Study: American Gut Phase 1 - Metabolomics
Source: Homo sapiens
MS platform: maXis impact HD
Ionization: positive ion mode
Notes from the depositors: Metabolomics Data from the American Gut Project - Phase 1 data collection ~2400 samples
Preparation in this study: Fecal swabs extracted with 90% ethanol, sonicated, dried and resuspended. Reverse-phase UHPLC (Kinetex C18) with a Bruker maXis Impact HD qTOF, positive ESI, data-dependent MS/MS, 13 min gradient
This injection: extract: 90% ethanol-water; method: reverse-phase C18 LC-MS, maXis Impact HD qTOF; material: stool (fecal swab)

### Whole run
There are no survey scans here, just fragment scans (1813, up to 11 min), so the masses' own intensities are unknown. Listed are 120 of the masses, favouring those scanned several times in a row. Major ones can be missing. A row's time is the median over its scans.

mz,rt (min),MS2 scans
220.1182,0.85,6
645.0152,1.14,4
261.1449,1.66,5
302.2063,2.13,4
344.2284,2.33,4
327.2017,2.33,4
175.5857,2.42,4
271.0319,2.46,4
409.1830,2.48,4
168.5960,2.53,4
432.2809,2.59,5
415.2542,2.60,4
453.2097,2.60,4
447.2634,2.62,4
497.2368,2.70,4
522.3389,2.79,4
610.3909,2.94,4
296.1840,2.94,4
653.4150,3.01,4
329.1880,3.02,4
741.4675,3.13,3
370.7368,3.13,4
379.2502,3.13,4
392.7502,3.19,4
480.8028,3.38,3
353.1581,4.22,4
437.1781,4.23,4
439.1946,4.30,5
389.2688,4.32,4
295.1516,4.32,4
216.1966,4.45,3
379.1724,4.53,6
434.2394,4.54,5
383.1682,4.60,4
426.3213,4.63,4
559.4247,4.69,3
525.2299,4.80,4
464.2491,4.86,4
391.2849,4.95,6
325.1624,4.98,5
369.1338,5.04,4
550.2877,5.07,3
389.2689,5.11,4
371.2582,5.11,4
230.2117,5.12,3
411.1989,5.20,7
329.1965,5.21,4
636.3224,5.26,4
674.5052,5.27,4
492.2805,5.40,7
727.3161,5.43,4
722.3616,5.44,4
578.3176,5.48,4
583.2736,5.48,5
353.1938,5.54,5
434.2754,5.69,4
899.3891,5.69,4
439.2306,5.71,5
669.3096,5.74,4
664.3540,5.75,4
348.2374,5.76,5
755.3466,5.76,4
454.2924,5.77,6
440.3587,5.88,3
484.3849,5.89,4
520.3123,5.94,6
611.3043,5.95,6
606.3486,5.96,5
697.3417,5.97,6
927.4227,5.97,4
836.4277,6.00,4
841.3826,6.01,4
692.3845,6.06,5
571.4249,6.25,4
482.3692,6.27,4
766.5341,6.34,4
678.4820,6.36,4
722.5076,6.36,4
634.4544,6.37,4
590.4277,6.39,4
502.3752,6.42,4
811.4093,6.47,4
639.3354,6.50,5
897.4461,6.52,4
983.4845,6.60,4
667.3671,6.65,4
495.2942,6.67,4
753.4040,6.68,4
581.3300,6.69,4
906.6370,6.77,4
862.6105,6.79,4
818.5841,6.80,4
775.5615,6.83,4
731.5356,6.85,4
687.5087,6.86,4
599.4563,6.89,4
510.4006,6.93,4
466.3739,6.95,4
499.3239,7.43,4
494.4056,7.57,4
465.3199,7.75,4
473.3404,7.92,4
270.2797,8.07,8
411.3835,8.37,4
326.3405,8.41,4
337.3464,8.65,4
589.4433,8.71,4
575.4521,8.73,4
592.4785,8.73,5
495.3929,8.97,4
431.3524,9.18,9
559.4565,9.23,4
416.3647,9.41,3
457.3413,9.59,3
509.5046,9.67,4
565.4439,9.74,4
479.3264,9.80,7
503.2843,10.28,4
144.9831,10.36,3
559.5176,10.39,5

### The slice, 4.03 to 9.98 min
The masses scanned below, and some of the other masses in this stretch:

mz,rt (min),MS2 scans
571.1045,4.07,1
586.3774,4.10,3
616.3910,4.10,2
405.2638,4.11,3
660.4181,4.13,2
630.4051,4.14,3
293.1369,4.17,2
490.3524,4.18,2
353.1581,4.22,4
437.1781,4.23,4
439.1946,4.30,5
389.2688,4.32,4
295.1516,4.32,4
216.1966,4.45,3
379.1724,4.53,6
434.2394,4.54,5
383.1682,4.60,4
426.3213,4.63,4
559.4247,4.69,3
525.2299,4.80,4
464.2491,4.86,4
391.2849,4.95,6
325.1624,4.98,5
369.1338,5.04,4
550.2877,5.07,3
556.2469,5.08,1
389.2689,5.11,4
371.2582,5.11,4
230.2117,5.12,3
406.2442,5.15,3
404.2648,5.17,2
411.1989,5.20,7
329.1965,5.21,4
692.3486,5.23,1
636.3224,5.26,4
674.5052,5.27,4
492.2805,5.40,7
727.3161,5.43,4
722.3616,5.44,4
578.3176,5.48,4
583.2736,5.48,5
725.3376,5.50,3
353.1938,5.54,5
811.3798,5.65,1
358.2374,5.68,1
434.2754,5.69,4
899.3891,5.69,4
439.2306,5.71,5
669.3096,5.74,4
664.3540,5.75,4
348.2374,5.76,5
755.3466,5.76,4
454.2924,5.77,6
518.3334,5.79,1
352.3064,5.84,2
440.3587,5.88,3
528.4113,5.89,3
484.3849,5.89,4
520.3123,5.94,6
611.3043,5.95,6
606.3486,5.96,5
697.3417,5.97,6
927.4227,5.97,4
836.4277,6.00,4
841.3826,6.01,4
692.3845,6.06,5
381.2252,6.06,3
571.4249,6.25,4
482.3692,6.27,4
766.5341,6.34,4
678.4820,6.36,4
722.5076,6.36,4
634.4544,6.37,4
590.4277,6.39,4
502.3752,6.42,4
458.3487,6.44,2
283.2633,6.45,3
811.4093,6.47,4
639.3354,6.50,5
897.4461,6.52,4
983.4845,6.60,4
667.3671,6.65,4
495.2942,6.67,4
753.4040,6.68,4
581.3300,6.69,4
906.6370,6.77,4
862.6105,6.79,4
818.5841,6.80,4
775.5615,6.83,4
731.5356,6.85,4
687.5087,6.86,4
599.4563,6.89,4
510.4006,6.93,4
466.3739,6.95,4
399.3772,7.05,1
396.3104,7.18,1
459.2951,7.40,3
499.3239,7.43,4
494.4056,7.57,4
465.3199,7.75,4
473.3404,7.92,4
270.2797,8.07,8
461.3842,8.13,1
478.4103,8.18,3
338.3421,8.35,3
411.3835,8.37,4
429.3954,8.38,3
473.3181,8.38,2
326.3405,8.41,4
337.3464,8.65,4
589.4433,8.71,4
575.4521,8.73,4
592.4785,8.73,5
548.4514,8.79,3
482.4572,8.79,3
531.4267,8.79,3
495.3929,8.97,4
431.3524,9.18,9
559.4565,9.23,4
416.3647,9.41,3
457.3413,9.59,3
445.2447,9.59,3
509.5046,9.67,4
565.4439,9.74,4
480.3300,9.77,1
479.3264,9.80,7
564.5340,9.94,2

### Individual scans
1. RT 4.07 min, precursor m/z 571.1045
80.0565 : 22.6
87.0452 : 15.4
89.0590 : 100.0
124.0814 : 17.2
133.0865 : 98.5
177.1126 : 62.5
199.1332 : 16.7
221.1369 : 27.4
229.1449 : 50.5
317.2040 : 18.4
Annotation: Small ions: 89.0590 C4H9O2+. Possible markers: 89.0590 (polyethylene glycol unit). No confident formula. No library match.

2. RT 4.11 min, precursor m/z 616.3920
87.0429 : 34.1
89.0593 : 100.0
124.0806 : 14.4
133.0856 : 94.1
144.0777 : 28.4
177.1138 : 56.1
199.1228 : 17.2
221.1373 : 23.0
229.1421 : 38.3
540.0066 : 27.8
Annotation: Ion formula C28H58NO13+; adduct and structure open. A better scan would help confirm this.

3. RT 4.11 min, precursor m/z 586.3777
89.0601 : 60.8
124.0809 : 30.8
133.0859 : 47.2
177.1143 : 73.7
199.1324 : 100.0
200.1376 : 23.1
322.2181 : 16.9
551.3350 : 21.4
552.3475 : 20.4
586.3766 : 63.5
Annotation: Ion formula probably C27H56NO12+. A better scan would help confirm this. (p = 0.80).
Annotated peaks:
  586.3766 C27H56NO12+ (precursor)
  322.2181 C22H28NO+
  199.1324 C11H19O3+
  89.0601 C4H9O2+

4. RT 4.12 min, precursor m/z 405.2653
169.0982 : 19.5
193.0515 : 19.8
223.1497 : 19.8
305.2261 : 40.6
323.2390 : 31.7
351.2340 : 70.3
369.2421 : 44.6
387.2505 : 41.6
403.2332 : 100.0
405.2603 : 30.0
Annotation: Ion formula probably C24H37O5+.

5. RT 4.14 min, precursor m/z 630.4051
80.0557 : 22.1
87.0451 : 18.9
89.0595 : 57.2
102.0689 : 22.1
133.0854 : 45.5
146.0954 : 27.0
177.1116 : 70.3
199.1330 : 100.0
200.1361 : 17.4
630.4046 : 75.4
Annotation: C29H60NO13+; most likely C29H56O13 as [M+NH4]+. No structure assigned. A better scan would help confirm this. (p = 0.78).
Annotated peaks:
  630.4046 C29H60NO13+ (precursor)
  199.1330 C11H19O3+
  89.0595 C4H9O2+
  87.0451 C4H7O2+

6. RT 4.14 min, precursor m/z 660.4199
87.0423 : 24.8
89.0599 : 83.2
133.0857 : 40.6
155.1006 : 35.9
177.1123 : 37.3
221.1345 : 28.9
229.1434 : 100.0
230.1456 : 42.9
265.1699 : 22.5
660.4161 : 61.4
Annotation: C30H62NO14+; most likely C30H58O14 as [M+NH4]+. No structure assigned. A better scan would help confirm this. (p = 0.86).
Annotated peaks:
  660.4161 C30H62NO14+ (precursor)
  229.1434 C12H21O4+
  89.0599 C4H9O2+
Chance of each structure for C30H58O14 [M+NH4]+:
  O=C(CCCCCCCCC(=O)OCCOCCOCCOCCOCCO)OCCOCCOCCOCCOCCO (in silico): 0.09
  O=C(O)CCCCCCCCC(=O)OCCOCCOCCOCCOCCOCCOCCOCCOCCOCCO (in silico): 0.04
  other: 0.87

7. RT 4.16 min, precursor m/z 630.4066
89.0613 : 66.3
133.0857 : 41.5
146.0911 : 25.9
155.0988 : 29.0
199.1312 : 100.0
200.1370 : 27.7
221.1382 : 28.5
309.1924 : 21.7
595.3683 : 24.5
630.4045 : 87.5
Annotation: Ion formula probably C29H60NO13+. A better scan would help confirm this.

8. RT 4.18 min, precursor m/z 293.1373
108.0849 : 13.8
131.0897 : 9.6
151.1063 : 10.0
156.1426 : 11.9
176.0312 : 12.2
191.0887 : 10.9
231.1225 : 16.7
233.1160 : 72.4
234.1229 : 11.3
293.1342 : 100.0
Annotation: Ion formula probably C14H22NaO5+. A better scan would help confirm this. (p = 0.82).
Annotated peaks:
  293.1342 C14H22NaO5+ (precursor)
  233.1160 C12H18NaO3+ loss of C2H4O2
  231.1225 C11H19O5+ loss of C3H3Na
Chance of each structure for C14H22O5 [M+Na]+:
  CC(=O)OCC1CC2COCC2CC1COC(C)=O: 0.08
  [2-(3-acetyloxybutyl)-4-oxocyclopentyl]methyl acetate, CC(=O)OCC1CC(=O)CC1CCC(C)OC(C)=O: 0.03
  other: 0.89

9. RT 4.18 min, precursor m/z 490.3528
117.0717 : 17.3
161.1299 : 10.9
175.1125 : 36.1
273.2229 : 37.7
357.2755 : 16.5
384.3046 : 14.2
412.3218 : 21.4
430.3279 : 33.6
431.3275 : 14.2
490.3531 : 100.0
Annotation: Ion formula probably C29H48NO5+.

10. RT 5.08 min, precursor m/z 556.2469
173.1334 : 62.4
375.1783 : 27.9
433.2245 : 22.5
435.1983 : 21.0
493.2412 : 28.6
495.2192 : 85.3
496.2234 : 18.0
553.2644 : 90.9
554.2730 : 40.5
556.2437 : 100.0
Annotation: Small ions: 173.1334 C13H17+. No confident formula. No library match.

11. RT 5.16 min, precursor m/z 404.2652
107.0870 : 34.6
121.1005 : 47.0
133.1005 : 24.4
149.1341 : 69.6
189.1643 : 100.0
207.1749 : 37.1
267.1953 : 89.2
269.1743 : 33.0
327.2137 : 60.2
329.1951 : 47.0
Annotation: C20H38NO7+; most likely C20H34O7 as [M+NH4]+. No structure assigned. (p = 0.95).
Annotated peaks:
  329.1951 C17H29O6+ loss of C3H9NO
  269.1743 C15H25O4+ loss of C5H13NO3
  267.1953 C16H27O3+ loss of C4H11NO4
  207.1749 C14H23O+ loss of C6H15NO6
  189.1643 C14H21+
  121.1005 C9H13+

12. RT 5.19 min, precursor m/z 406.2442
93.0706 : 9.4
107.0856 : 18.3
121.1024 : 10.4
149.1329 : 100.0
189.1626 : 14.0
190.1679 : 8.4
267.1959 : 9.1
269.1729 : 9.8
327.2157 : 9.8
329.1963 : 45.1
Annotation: C19H36NO8+; most likely C19H32O8 as [M+NH4]+. No structure assigned. (p = 0.96). Likely class: Carboxylic acids and derivatives.
Annotated peaks:
  329.1963 C17H29O6+ loss of C2H7NO2
  327.2157 C18H31O5+ loss of CH5NO3
  267.1959 C16H27O3+ loss of C3H9NO5
  149.1329 C11H17+
  107.0856 C8H11+
  93.0706 C7H9+

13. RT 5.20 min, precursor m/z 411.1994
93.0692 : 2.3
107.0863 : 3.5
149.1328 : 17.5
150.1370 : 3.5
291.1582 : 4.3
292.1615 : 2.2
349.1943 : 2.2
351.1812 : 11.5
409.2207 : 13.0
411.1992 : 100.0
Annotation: Appears at about the same time as scan 12, and the two masses fit one molecule, C19H32O8, as [M+NH4]+ there and [M+Na]+ here. That would make the ion C19H32NaO8+.
Annotated peaks:
  411.1992 C19H32NaO8+ (precursor)
  351.1812 C19H27O6+
  149.1328 C11H17+
  107.0863 C8H11+
  93.0692 C7H9+

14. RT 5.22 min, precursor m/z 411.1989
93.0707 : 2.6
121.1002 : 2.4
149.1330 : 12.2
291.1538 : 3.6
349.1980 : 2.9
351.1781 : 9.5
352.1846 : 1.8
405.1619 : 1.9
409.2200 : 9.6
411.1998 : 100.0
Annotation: Elutes with scan 12, and the two masses fit one molecule, C19H32O8, as [M+NH4]+ there and [M+Na]+ here. The ion is then C19H32NaO8+.
Annotated peaks:
  411.1998 C19H32NaO8+ (precursor)
  351.1781 C17H28NaO6+ loss of C2H4O2
  349.1980 C18H30NaO5+ loss of CH2O3
  149.1330 C11H17+
  93.0707 C7H9+

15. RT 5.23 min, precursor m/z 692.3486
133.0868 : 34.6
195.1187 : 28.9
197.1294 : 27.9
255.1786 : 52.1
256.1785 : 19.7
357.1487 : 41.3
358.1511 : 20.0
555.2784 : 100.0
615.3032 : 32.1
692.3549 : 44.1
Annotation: Ion formula probably C32H54NO15+. This ion alone may not settle the call.

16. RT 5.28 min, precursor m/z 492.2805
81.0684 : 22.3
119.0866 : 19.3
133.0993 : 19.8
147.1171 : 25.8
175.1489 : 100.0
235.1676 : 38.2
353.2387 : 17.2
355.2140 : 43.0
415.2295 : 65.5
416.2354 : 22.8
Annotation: Ion formula C23H42NO10+; adduct and structure open. (p = 0.94).
Annotated peaks:
  175.1489 C13H19+
  147.1171 C11H15+
  119.0866 C9H11+

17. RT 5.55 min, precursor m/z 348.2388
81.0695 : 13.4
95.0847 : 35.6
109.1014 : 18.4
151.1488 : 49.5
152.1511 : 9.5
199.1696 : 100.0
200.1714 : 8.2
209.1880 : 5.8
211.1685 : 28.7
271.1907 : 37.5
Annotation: C17H34NO6+; most likely C17H30O6 as [M+NH4]+. No structure assigned. (p = 0.99).
Annotated peaks:
  271.1907 C15H27O4+ loss of C2H7NO2
  211.1685 C13H23O2+ loss of C4H11NO4
  199.1696 C12H23O2+ loss of C5H11NO4
  151.1488 C11H19+ loss of C6H15NO6
  109.1014 C8H13+
  95.0847 C7H11+
  81.0695 C6H9+
Chance of each structure for C17H30O6 [M+NH4]+:
  CCCCCCCCC(OC(C)=O)C(COC(C)=O)OC(C)=O (in silico): 0.15
  2,2-bis(acetyloxymethyl)nonyl acetate, CCCCCCCC(COC(C)=O)(COC(C)=O)COC(C)=O: 0.09
  (3,7-diacetyloxy-2,8-dimethylnonan-5-yl) acetate, CC(=O)OC(CC(OC(C)=O)C(C)C)CC(OC(C)=O)C(C)C: 0.05
  other: 0.71

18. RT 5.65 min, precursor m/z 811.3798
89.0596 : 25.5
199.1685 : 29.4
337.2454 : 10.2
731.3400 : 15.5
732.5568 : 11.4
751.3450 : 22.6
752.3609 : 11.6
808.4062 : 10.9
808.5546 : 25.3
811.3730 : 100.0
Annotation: Small ions: 89.0596 C4H9O2+. Possible markers: 89.0596 (polyethylene glycol unit). No confident formula. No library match.

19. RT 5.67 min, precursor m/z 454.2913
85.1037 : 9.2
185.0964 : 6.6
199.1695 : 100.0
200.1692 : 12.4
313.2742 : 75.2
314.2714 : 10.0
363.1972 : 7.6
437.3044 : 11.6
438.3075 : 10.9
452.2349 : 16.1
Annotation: lysophosphatidylethanolamine; LPE 16:0; C21H44NO7P; [M+H]+. The spectrum gives chain length, not branching or attachment site.
Annotated peaks:
  313.2742 C19H37O3+ loss of C2H8NO4P
  199.1695 C12H23O2+
  185.0964 C13H13O+

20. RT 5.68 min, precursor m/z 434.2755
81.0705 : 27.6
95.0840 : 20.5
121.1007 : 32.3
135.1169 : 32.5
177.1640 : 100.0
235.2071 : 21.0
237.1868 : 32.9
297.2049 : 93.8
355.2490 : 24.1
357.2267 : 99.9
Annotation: C21H40NO8+; most likely C21H36O8 as [M+NH4]+. No structure assigned. (p = 0.97).
Annotated peaks:
  357.2267 C19H33O6+ loss of C2H7NO2
  355.2490 C20H35O5+ loss of CH5NO3
  297.2049 C17H29O4+ loss of C4H11NO4
  235.2071 C16H27O+ loss of C5H13NO7
  177.1640 C13H21+
  135.1169 C10H15+
  121.1007 C9H13+
  81.0705 C6H9+
Chance of each structure for C21H36O8 [M+NH4]+:
  [7-acetyloxy-4,4-bis(3-acetyloxypropyl)heptyl] acetate, CC(=O)OCCCC(CCCOC(C)=O)(CCCOC(C)=O)CCCOC(C)=O: 0.07
  [(2S,3S,4R)-2,3,4-triacetyloxytridecyl] acetate, CCCCCCCCCC(OC(C)=O)C(OC(C)=O)C(COC(C)=O)OC(C)=O: 0.05
  other: 0.88

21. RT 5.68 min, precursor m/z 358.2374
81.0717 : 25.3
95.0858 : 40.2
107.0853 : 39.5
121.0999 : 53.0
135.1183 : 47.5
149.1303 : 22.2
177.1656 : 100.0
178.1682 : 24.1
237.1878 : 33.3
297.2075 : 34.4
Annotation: Ion formula C22H32NO3+; adduct and structure open. Some main peaks are unassigned, so the spectrum may be mixed.

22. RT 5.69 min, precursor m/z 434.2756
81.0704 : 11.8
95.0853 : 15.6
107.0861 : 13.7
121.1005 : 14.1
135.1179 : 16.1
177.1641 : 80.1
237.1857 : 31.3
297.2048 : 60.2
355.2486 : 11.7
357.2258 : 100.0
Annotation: C21H40NO8+; most likely C21H36O8 as [M+NH4]+. No structure assigned. (p = 0.99).
Annotated peaks:
  357.2258 C19H33O6+ loss of C2H7NO2
  355.2486 C20H35O5+ loss of CH5NO3
  297.2048 C17H29O4+ loss of C4H11NO4
  237.1857 C15H25O2+ loss of C6H15NO6
  177.1641 C13H21+
  135.1179 C10H15+
  121.1005 C9H13+
  107.0861 C8H11+
  95.0853 C7H11+
  81.0704 C6H9+
Chance of each structure for C21H36O8 [M+NH4]+:
  [7-acetyloxy-4,4-bis(3-acetyloxypropyl)heptyl] acetate, CC(=O)OCCCC(CCCOC(C)=O)(CCCOC(C)=O)CCCOC(C)=O: 0.08
  [(2S,3S,4R)-2,3,4-triacetyloxytridecyl] acetate, CCCCCCCCCC(OC(C)=O)C(OC(C)=O)C(COC(C)=O)OC(C)=O: 0.05
  other: 0.87

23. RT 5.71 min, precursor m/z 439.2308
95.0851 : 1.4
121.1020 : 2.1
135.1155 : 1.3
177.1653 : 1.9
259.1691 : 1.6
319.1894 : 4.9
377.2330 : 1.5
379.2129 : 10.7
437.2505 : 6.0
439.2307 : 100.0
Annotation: Appears at about the same time as scan 20, and the two masses fit one molecule, C21H36O8, as [M+NH4]+ there and [M+Na]+ here. The ion is then C21H36NaO8+.
Annotated peaks:
  439.2307 C21H36NaO8+ (precursor)
  379.2129 C21H31O6+
  121.1020 C9H13+
  95.0851 C7H11+

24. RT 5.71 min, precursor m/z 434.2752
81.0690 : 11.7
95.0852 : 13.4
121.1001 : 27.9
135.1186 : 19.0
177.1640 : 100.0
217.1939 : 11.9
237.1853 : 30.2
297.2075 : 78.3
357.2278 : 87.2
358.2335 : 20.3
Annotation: C21H40NO8+; most likely C21H36O8 as [M+NH4]+. No structure assigned. (p = 0.99).
Annotated peaks:
  357.2278 C19H33O6+ loss of C2H7NO2
  297.2075 C17H29O4+ loss of C4H11NO4
  237.1853 C15H25O2+ loss of C6H15NO6
  177.1640 C13H21+
  95.0852 C7H11+
  81.0690 C6H9+
Chance of each structure for C21H36O8 [M+NH4]+:
  [7-acetyloxy-4,4-bis(3-acetyloxypropyl)heptyl] acetate, CC(=O)OCCCC(CCCOC(C)=O)(CCCOC(C)=O)CCCOC(C)=O: 0.08
  [(2S,3S,4R)-2,3,4-triacetyloxytridecyl] acetate, CCCCCCCCCC(OC(C)=O)C(OC(C)=O)C(COC(C)=O)OC(C)=O: 0.05
  other: 0.87

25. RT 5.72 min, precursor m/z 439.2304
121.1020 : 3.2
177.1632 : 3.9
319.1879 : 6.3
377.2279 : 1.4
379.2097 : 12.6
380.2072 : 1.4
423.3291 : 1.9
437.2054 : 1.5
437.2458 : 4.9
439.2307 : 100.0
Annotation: Comes out with scan 20, and together they fit one molecule, C21H36O8, as [M+NH4]+ there and [M+Na]+ here. So this ion is probably C21H36NaO8+.
Annotated peaks:
  439.2307 C21H36NaO8+ (precursor)
  379.2097 C19H32NaO6+ loss of C2H4O2
  377.2279 C20H34NaO5+ loss of CH2O3
  319.1879 C17H28NaO4+ loss of C4H8O4
  177.1632 C13H21+
  121.1020 C9H13+

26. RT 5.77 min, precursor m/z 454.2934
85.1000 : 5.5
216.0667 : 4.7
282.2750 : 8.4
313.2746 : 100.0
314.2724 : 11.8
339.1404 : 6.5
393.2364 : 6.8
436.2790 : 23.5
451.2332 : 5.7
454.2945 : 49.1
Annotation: Lipid: LPE 16:0 (C21H44NO7P, [M+H]+).
Annotated peaks:
  454.2945 C21H45NO7P+ (precursor)
  313.2746 C19H37O3+ loss of C2H8NO4P

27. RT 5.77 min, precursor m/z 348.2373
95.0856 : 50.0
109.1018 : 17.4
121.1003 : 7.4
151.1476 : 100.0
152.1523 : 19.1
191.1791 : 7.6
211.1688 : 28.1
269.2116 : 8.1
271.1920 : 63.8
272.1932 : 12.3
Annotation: C17H34NO6+; most likely C17H30O6 as [M+NH4]+. No structure assigned. (p = 0.95).
Annotated peaks:
  271.1920 C15H27O4+ loss of C2H7NO2
  269.2116 C16H29O3+ loss of CH5NO3
  211.1688 C13H23O2+ loss of C4H11NO4
  191.1791 C14H23+
  151.1476 C11H19+ loss of C6H15NO6
  121.1003 C9H13+
  109.1018 C8H13+
  95.0856 C7H11+
Chance of each structure for C17H30O6 [M+NH4]+:
  (3,7-diacetyloxy-2,8-dimethylnonan-5-yl) acetate, CC(=O)OC(CC(OC(C)=O)C(C)C)CC(OC(C)=O)C(C)C: 0.13
  CCCCCCCCC(OC(C)=O)C(COC(C)=O)OC(C)=O (in silico): 0.11
  other: 0.76

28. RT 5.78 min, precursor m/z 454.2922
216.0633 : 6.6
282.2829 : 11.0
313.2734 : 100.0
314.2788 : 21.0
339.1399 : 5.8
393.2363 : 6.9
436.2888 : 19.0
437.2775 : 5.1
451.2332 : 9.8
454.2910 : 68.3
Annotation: Level 3: LPE 16:0 | C21H44NO7P | [M+H]+. The spectrum gives chain length, not branching or attachment site.
Annotated peaks:
  454.2910 C21H45NO7P+ (precursor)
  313.2734 C19H37O3+ loss of C2H8NO4P
  216.0633 C5H15NO6P+

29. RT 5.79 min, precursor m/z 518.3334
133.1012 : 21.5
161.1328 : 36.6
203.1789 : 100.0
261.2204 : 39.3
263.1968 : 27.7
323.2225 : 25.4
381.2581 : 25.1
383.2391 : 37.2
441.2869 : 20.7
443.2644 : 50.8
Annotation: Ion formula probably C26H48NO9+. This ion alone may not settle the call. (p = 0.65).
Annotated peaks:
  443.2644 C23H39O8+ loss of C3H9NO
  441.2869 C24H41O7+ loss of C2H7NO2
  323.2225 C19H31O4+ loss of C7H17NO5
  261.2204 C18H29O+
  203.1789 C15H23+
  161.1328 C12H17+

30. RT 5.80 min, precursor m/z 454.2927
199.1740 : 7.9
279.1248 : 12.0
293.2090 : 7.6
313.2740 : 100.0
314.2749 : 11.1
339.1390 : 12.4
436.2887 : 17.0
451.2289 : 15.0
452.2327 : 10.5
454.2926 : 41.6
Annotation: LPE 16:0, C21H44NO7P, [M+H]+; lysophosphatidylethanolamine by its class-specific fragments. The spectrum gives chain length, not branching or attachment site.
Annotated peaks:
  454.2926 C21H45NO7P+ (precursor)
  313.2740 C19H37O3+ loss of C2H8NO4P

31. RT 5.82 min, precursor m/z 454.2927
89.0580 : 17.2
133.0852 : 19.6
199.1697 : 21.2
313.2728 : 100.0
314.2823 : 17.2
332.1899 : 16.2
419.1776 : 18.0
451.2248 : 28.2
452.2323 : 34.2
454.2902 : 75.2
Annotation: [M+H]+ of LPE 16:0, C21H44NO7P (rule-based lipid annotation).
Annotated peaks:
  454.2902 C21H45NO7P+ (precursor)
  313.2728 C19H37O3+ loss of C2H8NO4P
  199.1697 C12H23O2+

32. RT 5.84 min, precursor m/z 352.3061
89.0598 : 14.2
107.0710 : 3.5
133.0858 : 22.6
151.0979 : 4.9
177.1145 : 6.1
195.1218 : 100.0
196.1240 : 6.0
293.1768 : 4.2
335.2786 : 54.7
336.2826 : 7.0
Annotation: C18H42NO5+; most likely C18H38O5 as [M+NH4]+. No structure assigned. (p = 0.99). Likely class: Organooxygen compounds.
Annotated peaks:
  335.2786 C18H39O5+ loss of NH3
  195.1218 C8H19O5+ loss of C10H23N
Chance of each structure for C18H38O5 [M+NH4]+:
  2-[2-[2-(2-decoxyethoxy)ethoxy]ethoxy]ethanol, CCCCCCCCCCOCCOCCOCCOCCO: 0.49
  2-[2-[2-[2-(2-methylnonoxy)ethoxy]ethoxy]ethoxy]ethanol, CCCCCCCC(C)COCCOCCOCCOCCO: 0.06
  2-[2-[2-[2-(8-methylnonoxy)ethoxy]ethoxy]ethoxy]ethanol, CC(C)CCCCCCCOCCOCCOCCOCCO: 0.06
  2-[2-[2-[2-(2-propylheptoxy)ethoxy]ethoxy]ethoxy]ethanol, CCCCCC(CCC)COCCOCCOCCOCCO: 0.04
  other: 0.35

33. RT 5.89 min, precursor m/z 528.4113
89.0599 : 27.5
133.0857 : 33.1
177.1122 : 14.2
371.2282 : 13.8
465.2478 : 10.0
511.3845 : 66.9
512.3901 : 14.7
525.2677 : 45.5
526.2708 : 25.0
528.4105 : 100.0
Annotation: C26H58NO9+; most likely C26H54O9 as [M+NH4]+. No structure assigned. (p = 0.99).
Annotated peaks:
  528.4105 C26H58NO9+ (precursor)
  511.3845 C26H55O9+ loss of NH3
  371.2282 C16H35O9+ loss of C10H23N
  89.0599 C4H9O2+
Chance of each structure for C26H54O9 [M+NH4]+:
  CCCCCCCCCCOCCOCCOCCOCCOCCOCCOCCOCCO: 0.45
  CC(C)CCCCCCCOCCOCCOCCOCCOCCOCCOCCOCCO: 0.05
  CCCCCC(CCC)COCCOCCOCCOCCOCCOCCOCCOCCO: 0.04
  other: 0.46

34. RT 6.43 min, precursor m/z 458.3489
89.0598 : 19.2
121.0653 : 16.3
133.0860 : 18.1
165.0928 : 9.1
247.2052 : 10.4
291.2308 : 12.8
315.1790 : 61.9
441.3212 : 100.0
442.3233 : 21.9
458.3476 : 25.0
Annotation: C25H48NO6+; most likely C25H44O6 as [M+NH4]+. No structure assigned. (p = 0.96).
Annotated peaks:
  458.3476 C25H48NO6+ (precursor)
  441.3212 C25H45O6+ loss of NH3
  315.1790 C16H27O6+ loss of C9H21N
  247.2052 C17H27O+
  121.0653 C8H9O+
Chance of each structure for C25H44O6 [M+NH4]+:
  CCCCCCC(C)(C)c1ccc(OCCOCCOCCOCCOCCO)cc1: 0.50
  CCCCCCCCCc1ccc(OCCOCCOCCOCCOCCO)cc1: 0.06
  CCC(C)CCC(CC)c1ccc(OCCOCCOCCOCCOCCO)cc1: 0.04
  CCCCCC(C)(CC)c1ccc(OCCOCCOCCOCCOCCO)cc1: 0.04
  other: 0.36

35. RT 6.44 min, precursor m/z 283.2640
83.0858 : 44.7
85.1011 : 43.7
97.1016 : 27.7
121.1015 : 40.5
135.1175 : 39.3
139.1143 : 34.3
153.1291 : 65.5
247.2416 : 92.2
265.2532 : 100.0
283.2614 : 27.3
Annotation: Ion formula C18H35O2+; adduct and structure open. (p = 1.00).
Annotated peaks:
  283.2614 C18H35O2+ (precursor)
  265.2532 C18H33O+ loss of H2O
  247.2416 C18H31+ loss of 2 H2O
  135.1175 C10H15+
  121.1015 C9H13+
  97.1016 C7H13+ loss of C11H22O2
  85.1011 C6H13+ loss of C12H22O2
  83.0858 C6H11+

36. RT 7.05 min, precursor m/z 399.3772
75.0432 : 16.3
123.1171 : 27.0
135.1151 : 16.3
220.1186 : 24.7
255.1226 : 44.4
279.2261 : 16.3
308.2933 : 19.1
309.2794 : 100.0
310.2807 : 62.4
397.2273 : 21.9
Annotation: Small ions: 123.1171 C9H15+, 75.0432 C3H7O2+. No confident formula. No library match.

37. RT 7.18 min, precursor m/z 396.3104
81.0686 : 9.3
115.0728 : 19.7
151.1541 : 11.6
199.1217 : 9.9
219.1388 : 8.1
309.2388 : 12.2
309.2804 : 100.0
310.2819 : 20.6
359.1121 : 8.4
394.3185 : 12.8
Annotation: Ion formula probably C23H42NO4+. (p = 0.75).
Annotated peaks:
  309.2804 C20H37O2+ loss of C3H5NO2

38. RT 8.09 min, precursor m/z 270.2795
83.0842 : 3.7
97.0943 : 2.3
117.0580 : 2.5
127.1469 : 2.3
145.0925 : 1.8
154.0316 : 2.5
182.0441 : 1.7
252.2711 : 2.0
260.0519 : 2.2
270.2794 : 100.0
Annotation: Ion formula C17H36NO+; adduct and structure open. A better scan would help confirm this.

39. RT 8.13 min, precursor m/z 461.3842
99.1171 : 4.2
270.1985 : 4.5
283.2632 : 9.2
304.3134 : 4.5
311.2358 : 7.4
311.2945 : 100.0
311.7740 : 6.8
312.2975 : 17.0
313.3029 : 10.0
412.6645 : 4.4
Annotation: [M+H]+ of C26H52O6; a weak lead is 2-[2-[2-(2-hydroxyethoxy)ethoxy]ethoxy]ethyl octadecanoate, CCCCCCCCCCCCCCCCCC(=O)OCCOCCOCCOCCO or something close to it. A better scan would help confirm this. (p = 0.54).
Annotated peaks:
  311.2945 C20H39O2+ loss of C6H14O4
  283.2632 C18H35O2+ loss of C8H18O4
  99.1171 C7H15+

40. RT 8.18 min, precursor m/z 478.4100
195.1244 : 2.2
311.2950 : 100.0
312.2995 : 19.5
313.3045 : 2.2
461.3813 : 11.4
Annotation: Comes out with scan 39, and the two masses fit one molecule, C26H52O6, as [M+H]+ there and [M+NH4]+ here. The ion is then C26H56NO6+.

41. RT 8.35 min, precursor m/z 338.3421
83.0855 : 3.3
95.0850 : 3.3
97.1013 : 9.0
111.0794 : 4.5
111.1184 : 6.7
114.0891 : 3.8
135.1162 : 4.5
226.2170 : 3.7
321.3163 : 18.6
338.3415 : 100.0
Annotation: C22H44NO+; most likely C22H43NO as [M+H]+. No structure assigned. (p = 0.96).
Annotated peaks:
  338.3415 C22H44NO+ (precursor)
  321.3163 C22H41O+ loss of NH3
  226.2170 C14H28NO+ loss of C8H16
  135.1162 C10H15+
  97.1013 C7H13+
  95.0850 C7H11+
  83.0855 C6H11+

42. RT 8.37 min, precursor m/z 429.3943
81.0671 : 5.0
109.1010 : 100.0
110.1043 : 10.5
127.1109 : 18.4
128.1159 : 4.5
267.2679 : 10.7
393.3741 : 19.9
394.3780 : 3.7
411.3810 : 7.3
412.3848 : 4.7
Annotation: C26H53O4+; most likely C26H52O4 as [M+H]+. No structure assigned. (p = 0.97).
Annotated peaks:
  411.3810 C26H51O3+ loss of H2O
  393.3741 C26H49O2+ loss of 2 H2O
  267.2679 C18H35O+ loss of C8H18O3
  127.1109 C8H15O+
  109.1010 C8H13+

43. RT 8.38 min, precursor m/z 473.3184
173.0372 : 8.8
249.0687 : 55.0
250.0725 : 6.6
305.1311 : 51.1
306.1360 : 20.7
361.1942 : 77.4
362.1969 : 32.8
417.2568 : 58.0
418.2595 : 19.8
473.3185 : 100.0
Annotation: C29H46O3P+; most likely C29H45O3P as [M+H]+. No structure assigned. (p = 0.92). Likely class: Benzene and substituted derivatives.
Annotated peaks:
  473.3185 C29H46O3P+ (precursor)
  417.2568 C25H38O3P+ loss of C4H8
  361.1942 C21H30O3P+ loss of C8H16
  305.1311 C17H22O3P+ loss of C12H24
  173.0372 C7H10O3P+
Chance of each structure for C29H45O3P [M+H]+:
  CC(C)(C)c1ccc(OP(C)(=O)Oc2ccc(C(C)(C)C)cc2C(C)(C)C)c(C(C)(C)C)c1: 0.25
  bis(2,4-ditert-butylphenyl) methyl phosphite, COP(Oc1ccc(C(C)(C)C)cc1C(C)(C)C)Oc1ccc(C(C)(C)C)cc1C(C)(C)C: 0.14
  Cc1cc(C(C)(C)C)c(OP(O)Oc2ccc(C(C)(C)C)cc2C(C)(C)C)c(C(C)(C)C)c1: 0.11
  other: 0.50

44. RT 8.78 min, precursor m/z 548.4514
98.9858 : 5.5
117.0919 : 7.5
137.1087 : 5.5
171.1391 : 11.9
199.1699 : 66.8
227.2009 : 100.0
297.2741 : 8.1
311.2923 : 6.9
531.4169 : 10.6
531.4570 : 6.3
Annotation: Ion formula C30H62NO7+; adduct and structure open. (p = 0.93).
Annotated peaks:
  227.2009 C14H27O2+
  199.1699 C12H23O2+
  171.1391 C10H19O2+
  117.0919 C6H13O2+

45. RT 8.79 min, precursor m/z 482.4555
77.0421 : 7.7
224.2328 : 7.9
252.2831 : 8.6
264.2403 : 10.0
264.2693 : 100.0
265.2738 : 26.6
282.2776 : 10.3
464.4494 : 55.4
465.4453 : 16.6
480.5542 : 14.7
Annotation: Cer 18:1;O2/12:0, C30H59NO3, [M+H]+; ceramide by its class-specific fragments. Double-bond positions are not determined.
Annotated peaks:
  464.4494 C30H58NO2+ loss of H2O
  264.2693 C18H34N+

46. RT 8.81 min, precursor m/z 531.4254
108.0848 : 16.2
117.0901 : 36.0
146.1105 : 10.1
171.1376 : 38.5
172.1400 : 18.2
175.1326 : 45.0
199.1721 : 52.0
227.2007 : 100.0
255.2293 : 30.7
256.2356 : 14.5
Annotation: Ion formula C30H59O7+; adduct and structure open. (p = 0.91).
Annotated peaks:
  227.2007 C14H27O2+
  175.1326 C9H19O3+
  171.1376 C10H19O2+

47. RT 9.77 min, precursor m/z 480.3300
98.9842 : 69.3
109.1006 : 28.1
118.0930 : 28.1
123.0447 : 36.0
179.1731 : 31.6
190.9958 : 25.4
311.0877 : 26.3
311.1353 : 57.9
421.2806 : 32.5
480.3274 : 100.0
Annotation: Small ions: 123.0447 C7H7O2+, 109.1006 C8H13+. No confident formula. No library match.

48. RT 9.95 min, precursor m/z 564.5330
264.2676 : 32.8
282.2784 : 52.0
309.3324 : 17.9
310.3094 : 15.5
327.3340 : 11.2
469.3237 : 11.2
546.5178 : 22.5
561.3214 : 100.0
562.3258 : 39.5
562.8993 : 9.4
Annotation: [M+H]+ of Cer 18:1;O2/18:1, C36H69NO3 (rule-based lipid annotation).
Annotated peaks:
  310.3094 C20H40NO+
  282.2784 C18H36NO+
  264.2676 C18H34N+

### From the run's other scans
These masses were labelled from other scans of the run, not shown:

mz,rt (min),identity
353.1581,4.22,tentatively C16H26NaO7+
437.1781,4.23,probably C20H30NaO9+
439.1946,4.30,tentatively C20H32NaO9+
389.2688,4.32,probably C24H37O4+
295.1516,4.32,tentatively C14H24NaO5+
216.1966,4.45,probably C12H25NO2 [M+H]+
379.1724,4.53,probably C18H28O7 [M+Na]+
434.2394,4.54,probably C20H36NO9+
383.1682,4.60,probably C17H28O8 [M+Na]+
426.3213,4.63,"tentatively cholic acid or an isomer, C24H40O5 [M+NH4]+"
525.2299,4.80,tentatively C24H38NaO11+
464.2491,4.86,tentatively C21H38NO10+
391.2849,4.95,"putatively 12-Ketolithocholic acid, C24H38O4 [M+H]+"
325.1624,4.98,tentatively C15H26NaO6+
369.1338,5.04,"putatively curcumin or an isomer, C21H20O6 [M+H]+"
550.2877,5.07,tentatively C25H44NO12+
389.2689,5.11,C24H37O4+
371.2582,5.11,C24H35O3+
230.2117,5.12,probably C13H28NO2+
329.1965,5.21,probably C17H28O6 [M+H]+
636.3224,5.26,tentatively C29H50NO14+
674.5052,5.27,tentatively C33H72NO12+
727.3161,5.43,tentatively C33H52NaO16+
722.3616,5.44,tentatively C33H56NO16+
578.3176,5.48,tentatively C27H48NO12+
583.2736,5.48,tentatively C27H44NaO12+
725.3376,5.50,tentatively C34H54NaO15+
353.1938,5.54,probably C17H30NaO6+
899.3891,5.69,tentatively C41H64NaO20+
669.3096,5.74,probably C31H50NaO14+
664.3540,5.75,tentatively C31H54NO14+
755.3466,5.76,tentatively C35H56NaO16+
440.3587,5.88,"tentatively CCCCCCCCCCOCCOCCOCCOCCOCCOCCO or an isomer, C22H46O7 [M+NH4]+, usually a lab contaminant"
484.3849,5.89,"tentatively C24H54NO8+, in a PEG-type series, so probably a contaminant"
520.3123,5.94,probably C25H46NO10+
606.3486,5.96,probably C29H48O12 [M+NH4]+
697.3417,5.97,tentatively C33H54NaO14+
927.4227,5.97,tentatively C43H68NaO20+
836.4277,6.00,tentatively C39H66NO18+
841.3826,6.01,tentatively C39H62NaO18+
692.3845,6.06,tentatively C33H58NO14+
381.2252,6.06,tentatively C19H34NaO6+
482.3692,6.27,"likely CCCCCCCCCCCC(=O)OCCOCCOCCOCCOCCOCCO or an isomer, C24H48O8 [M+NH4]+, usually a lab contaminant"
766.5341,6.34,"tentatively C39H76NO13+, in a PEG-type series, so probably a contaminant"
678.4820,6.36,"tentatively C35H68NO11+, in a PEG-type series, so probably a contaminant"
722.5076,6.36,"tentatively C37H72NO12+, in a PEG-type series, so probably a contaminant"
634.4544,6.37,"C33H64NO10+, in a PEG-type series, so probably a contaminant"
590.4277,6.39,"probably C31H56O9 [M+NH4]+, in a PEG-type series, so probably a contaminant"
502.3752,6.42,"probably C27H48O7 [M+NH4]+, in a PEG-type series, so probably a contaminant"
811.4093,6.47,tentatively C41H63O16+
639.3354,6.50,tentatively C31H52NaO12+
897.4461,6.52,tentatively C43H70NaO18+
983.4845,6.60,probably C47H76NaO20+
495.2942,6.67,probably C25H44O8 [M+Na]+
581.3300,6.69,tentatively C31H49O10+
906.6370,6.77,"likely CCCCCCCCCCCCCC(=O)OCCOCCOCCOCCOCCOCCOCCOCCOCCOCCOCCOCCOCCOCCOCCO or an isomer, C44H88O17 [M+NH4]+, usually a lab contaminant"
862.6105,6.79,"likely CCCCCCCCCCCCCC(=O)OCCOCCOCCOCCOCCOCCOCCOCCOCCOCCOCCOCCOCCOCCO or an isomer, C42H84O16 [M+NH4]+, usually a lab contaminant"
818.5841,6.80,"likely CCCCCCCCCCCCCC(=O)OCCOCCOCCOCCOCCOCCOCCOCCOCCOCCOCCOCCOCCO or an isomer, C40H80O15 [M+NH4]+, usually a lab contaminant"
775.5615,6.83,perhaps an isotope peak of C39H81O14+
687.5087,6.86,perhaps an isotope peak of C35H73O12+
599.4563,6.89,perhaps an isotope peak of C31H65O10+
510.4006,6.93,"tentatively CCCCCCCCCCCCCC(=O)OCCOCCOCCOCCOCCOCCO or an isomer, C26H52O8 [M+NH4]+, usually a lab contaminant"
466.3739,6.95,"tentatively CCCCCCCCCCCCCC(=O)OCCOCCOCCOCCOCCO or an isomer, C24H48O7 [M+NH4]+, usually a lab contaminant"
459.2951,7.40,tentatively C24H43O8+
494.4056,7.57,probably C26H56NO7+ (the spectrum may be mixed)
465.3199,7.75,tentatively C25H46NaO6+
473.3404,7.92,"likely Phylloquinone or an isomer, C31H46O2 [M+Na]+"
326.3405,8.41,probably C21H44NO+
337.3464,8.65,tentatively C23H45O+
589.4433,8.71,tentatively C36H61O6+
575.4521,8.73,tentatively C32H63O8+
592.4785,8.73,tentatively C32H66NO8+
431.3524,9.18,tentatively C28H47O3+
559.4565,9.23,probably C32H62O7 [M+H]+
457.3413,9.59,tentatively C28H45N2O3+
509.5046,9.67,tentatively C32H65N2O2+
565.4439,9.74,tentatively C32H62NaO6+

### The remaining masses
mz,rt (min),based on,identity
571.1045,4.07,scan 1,unknown
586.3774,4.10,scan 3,tentatively C27H56NO12+
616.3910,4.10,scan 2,"probably C28H58NO13+, in a PEG-type series, so probably a contaminant"
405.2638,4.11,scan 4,tentatively C24H37O5+
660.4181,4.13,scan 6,"probably C30H58O14 [M+NH4]+, in a PEG-type series, so probably a contaminant"
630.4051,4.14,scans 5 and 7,probably C29H56O13 [M+NH4]+
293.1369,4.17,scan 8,tentatively C14H22NaO5+
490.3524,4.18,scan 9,tentatively C29H48NO5+
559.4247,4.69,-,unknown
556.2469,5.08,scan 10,unknown
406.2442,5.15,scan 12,probably C19H32O8 [M+NH4]+
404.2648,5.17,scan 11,probably C20H34O7 [M+NH4]+
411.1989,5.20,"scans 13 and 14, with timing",probably [M+Na]+ of the molecule that gives 406.2442 (C19H32O8)
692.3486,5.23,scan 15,tentatively C32H54NO15+
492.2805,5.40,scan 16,C23H42NO10+
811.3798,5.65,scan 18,unknown
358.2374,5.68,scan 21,probably C22H32NO3+ (the spectrum may be mixed)
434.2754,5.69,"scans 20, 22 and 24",probably C21H36O8 [M+NH4]+
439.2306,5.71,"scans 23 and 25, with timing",probably [M+Na]+ of the molecule that gives 434.2754 (C21H36O8)
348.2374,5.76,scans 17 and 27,probably C17H30O6 [M+NH4]+
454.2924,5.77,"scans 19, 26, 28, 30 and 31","LPE 16:0, C21H44NO7P [M+H]+"
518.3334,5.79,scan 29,tentatively C26H48NO9+
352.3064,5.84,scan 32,"probably C18H38O5 [M+NH4]+, in a PEG-type series, so probably a contaminant"
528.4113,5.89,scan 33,"probably C26H54O9 [M+NH4]+, in a PEG-type series, so probably a contaminant"
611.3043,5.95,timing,probably [M+Na]+ of the molecule that gives 606.3486 (C29H48O12)
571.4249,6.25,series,"likely a PEG-type polymer or detergent, one of a series with steps of C2H4O"
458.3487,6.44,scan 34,"probably C25H44O6 [M+NH4]+, in a PEG-type series, so probably a contaminant"
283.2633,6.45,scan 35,C18H35O2+
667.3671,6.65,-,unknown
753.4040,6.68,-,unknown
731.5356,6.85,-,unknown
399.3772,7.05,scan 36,unknown
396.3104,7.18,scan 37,tentatively C23H42NO4+
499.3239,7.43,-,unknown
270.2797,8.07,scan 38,probably C17H36NO+
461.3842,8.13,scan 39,"tentatively 2-[2-[2-(2-hydroxyethoxy)ethoxy]ethoxy]ethyl octadecanoate or an isomer, C26H52O6 [M+H]+, usually a lab contaminant"
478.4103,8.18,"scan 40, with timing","probably [M+NH4]+ of the molecule that gives 461.3842 (C26H52O6), usually a lab contaminant"
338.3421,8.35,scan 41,probably C22H43NO [M+H]+
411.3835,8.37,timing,probably [M+H-H2O]+ of the molecule that gives 429.3954 (C26H52O4)
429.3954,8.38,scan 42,probably C26H52O4 [M+H]+
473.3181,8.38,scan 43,probably C29H45O3P [M+H]+
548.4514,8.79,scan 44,C30H62NO7+
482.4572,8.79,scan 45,"Cer 18:1;O2/12:0, C30H59NO3 [M+H]+"
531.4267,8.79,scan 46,C30H59O7+
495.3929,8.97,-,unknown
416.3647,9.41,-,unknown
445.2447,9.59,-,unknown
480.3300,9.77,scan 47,unknown
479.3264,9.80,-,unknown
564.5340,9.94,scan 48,"Cer 18:1;O2/18:1, C36H69NO3 [M+H]+"

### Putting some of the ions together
- At 5.15 min, 2 masses probably come from one molecule, C19H32O8: 406.2442 [M+NH4]+ and 411.1989 [M+Na]+.
- At 5.69 min, 2 masses probably come from one molecule, C21H36O8: 434.2754 [M+NH4]+ and 439.2306 [M+Na]+.
- At 5.96 min, 2 masses probably come from one molecule, C29H48O12: 606.3486 [M+NH4]+ and 611.3043 [M+Na]+.
- At 8.13 min, 2 masses probably come from one molecule, tentatively 2-[2-[2-(2-hydroxyethoxy)ethoxy]ethoxy]ethyl octadecanoate or an isomer (C26H52O6), usually a lab contaminant: 461.3842 [M+H]+ and 478.4103 [M+NH4]+.
- At 8.38 min, 2 masses probably come from one molecule, C26H52O4: 429.3954 [M+H]+ and 411.3835 [M+H-H2O]+.